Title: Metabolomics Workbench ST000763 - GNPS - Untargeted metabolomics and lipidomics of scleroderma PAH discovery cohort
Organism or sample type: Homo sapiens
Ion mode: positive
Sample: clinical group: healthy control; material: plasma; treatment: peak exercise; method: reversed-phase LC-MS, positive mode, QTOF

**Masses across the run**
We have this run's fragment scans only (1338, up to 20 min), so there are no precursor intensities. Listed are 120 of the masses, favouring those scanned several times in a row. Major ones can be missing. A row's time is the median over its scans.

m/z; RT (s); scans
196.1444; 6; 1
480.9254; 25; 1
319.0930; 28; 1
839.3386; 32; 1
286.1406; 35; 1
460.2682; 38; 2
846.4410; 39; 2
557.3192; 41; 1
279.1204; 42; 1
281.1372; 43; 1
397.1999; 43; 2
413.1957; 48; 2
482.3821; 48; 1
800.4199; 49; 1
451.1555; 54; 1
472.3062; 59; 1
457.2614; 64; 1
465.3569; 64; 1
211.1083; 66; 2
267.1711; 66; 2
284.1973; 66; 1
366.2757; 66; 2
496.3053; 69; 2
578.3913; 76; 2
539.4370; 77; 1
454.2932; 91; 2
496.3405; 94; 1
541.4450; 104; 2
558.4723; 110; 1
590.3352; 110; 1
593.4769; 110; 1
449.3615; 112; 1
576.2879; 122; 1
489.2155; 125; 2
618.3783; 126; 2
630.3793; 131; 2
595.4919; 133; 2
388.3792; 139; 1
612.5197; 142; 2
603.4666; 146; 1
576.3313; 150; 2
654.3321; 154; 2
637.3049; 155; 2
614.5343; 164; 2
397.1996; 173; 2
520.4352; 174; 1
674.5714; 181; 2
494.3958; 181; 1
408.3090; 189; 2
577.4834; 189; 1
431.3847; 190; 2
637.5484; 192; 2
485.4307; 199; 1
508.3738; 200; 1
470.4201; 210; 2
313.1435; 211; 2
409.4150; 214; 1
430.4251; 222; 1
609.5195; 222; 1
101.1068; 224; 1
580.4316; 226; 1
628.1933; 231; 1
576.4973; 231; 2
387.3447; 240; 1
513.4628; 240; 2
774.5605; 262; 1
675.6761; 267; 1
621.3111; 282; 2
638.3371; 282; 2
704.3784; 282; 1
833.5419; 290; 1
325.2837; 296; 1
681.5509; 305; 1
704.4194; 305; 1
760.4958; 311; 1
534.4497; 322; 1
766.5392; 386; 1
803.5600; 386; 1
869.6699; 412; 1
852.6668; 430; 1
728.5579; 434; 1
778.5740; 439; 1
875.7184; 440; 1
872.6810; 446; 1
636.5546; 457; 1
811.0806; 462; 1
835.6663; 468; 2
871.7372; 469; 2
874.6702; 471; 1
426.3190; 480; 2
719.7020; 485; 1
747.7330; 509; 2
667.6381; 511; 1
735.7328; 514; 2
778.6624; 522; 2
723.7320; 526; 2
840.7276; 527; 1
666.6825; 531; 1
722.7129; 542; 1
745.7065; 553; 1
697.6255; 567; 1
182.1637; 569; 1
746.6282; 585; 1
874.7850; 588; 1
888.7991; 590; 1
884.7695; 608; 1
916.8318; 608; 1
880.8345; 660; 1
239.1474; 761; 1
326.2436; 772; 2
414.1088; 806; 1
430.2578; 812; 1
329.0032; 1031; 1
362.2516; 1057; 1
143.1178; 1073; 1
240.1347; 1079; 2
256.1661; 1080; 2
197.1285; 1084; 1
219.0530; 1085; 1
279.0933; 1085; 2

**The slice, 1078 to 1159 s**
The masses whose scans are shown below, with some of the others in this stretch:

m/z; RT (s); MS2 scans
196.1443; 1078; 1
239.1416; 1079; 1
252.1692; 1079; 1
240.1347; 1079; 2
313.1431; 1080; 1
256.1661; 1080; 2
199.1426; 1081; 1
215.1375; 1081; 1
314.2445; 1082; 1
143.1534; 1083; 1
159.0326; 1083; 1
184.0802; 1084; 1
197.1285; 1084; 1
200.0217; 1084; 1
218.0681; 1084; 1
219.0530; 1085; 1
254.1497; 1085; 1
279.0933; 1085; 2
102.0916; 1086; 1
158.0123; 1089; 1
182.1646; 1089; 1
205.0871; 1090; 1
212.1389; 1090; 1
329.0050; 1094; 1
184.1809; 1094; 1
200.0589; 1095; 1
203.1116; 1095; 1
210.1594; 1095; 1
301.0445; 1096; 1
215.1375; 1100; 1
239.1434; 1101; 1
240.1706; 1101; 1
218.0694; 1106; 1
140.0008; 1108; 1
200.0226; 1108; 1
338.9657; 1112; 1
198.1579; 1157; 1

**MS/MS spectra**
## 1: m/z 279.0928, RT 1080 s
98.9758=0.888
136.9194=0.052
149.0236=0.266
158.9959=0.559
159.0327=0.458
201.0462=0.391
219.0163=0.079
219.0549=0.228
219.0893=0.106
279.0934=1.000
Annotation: Ion formula C18H16OP+; adduct and structure open. Much of the strong signal is not assigned to this ion.

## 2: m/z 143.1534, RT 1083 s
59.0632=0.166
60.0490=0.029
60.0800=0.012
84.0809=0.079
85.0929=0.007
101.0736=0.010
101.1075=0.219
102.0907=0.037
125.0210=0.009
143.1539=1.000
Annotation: Ion C8H19N2+, likely [M+H]+ of C8H18N2; structure open. (p = 0.87). Likely class: Organonitrogen compounds.
Chance of each structure for C8H18N2 [M+H]+:
- N,N'-di(propan-2-yl)ethene-1,2-diamine, CC(C)NC=CNC(C)C, p=0.06
- N,N'-di(propan-2-yl)ethanimidamide, CC(=NC(C)C)NC(C)C, p=0.06
- other, p=0.88
Peak assignments:
- 60.0800 C3H10N+ (loss of C5H9N)
- 84.0809 C5H10N+ (loss of C3H9N)
- 101.1075 C5H13N2+ (loss of C3H6)
- 143.1539 precursor

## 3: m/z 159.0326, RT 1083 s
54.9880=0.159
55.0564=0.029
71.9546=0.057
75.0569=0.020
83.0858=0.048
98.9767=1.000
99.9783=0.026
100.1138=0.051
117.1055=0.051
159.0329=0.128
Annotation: Likely inorganic or metal-containing ion. (p = 0.80)

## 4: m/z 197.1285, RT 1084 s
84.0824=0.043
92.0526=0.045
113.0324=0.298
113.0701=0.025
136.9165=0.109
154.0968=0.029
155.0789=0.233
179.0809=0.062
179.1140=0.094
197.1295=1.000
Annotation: Ion formula probably C10H17N2O2+.

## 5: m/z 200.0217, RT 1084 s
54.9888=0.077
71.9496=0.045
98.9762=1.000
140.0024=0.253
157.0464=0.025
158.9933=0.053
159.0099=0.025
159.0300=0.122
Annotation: Probably not a sample metabolite as such: calcium adduct ion, CaC6H10NO4+. (p = 0.80)

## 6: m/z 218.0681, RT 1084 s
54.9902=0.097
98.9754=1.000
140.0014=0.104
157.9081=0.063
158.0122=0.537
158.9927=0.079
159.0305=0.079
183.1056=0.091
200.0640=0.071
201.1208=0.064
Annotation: Probably not a sample metabolite as such: calcium adduct ion, CaC5H17NO4Na+. (p = 0.55)

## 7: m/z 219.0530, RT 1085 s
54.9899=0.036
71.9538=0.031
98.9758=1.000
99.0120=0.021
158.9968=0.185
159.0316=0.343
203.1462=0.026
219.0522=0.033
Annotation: Likely metal adduct ion. (p = 0.60)

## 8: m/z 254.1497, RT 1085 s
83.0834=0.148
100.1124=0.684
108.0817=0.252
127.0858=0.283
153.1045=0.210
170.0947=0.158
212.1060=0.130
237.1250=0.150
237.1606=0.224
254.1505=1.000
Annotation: Ion formula probably C12H20N3O3+. (p = 0.62).
Peak assignments:
- 100.1124 C6H14N+
- 108.0817 C7H10N+
- 127.0858 C6H11N2O+
- 237.1250 C12H17N2O3+ (loss of NH3)
- 254.1505 precursor

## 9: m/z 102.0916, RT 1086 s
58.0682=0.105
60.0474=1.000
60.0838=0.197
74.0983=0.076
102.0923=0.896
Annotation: Ion formula probably C5H12NO+.

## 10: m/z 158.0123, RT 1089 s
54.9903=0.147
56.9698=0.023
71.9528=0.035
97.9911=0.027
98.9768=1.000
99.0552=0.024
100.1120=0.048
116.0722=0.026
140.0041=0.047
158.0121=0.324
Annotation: Likely inorganic or metal-containing ion. (p = 0.80)

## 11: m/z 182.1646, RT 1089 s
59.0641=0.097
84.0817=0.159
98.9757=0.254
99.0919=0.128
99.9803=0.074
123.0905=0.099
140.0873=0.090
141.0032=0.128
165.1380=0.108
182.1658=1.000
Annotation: Ion formula probably C10H20N3+. This scan alone may not settle the call.

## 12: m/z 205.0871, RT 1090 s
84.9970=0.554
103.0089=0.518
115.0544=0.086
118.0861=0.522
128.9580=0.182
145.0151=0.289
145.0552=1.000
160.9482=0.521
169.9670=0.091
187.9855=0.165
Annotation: Probably not a sample metabolite as such: calcium adduct ion, CaC6H17N2O3+. This scan alone may not settle the call. (p = 0.59)

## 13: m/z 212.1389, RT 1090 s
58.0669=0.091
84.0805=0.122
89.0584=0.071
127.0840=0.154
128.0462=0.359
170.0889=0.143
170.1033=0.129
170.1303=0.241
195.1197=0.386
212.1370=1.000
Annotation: Low-mass fragments fit 170.1033 C6H12N5O+, 84.0805 C5H10N+. No formula scored well. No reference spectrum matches.

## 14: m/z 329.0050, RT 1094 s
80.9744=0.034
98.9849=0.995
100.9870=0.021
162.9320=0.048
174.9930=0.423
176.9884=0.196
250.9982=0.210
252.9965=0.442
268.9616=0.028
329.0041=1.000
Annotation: Candidate ion formulas, none certain: C6H11N4O8P2+ 0.13. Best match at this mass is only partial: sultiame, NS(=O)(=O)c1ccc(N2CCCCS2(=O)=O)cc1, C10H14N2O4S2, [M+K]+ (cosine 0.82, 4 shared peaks).

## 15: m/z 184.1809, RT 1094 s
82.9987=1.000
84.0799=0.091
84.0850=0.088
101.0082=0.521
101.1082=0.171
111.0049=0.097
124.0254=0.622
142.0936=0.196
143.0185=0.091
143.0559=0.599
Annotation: Low-mass fragments fit 101.1082 C5H13N2+, 84.0799 C5H10N+. No formula scored well. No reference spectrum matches.

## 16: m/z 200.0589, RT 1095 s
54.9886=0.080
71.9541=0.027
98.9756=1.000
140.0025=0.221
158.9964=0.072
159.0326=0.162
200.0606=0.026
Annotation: Probably not a sample metabolite as such: calcium adduct ion, CaC7H14NO3+. (p = 0.58)

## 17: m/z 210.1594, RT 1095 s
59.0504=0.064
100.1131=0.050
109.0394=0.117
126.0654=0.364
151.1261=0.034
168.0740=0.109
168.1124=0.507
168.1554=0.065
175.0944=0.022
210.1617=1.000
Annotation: Ion formula probably C11H20N3O+. This scan alone may not settle the call. (p = 0.69).
Peak assignments:
- 100.1131 C6H14N+
- 109.0394 C5H5N2O+
- 126.0654 C5H8N3O+ (loss of C6H12)
- 168.1124 C8H14N3O+ (loss of C3H6)
- 210.1617 precursor

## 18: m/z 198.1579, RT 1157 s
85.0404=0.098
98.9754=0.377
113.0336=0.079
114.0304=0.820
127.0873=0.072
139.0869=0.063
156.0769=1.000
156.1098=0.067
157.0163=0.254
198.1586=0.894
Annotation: No formula scored well. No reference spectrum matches.

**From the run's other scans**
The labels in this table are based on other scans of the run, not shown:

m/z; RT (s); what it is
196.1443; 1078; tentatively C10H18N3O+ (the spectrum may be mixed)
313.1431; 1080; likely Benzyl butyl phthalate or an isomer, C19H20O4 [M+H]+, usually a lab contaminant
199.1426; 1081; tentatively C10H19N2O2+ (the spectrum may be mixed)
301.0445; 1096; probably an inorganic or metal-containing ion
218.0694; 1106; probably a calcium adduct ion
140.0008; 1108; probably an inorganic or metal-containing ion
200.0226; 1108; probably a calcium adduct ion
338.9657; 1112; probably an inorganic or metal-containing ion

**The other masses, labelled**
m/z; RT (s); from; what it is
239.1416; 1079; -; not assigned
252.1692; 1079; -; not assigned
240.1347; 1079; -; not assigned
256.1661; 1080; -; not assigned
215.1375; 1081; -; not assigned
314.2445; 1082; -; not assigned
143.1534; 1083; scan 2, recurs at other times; probably C8H18N2 [M+H]+ (perhaps background, or a peak's tail)
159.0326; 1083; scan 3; probably an inorganic or metal-containing ion
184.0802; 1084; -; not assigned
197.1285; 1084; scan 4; tentatively C10H17N2O2+
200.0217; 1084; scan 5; probably a calcium adduct ion
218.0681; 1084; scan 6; probably a calcium adduct ion
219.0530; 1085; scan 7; probably a metal adduct ion
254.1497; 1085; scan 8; tentatively C12H20N3O3+
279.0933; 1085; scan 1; probably C18H16OP+ (the spectrum may be mixed)
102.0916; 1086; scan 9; tentatively C5H12NO+
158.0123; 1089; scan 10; probably an inorganic or metal-containing ion
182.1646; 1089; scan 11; tentatively C10H20N3+
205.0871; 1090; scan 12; probably a calcium adduct ion
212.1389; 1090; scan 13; not assigned
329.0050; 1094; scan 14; not assigned
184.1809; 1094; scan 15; not assigned
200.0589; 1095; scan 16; probably a calcium adduct ion
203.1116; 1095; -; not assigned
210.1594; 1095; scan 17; tentatively C11H20N3O+
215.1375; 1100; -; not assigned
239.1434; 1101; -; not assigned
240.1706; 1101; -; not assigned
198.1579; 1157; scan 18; not assigned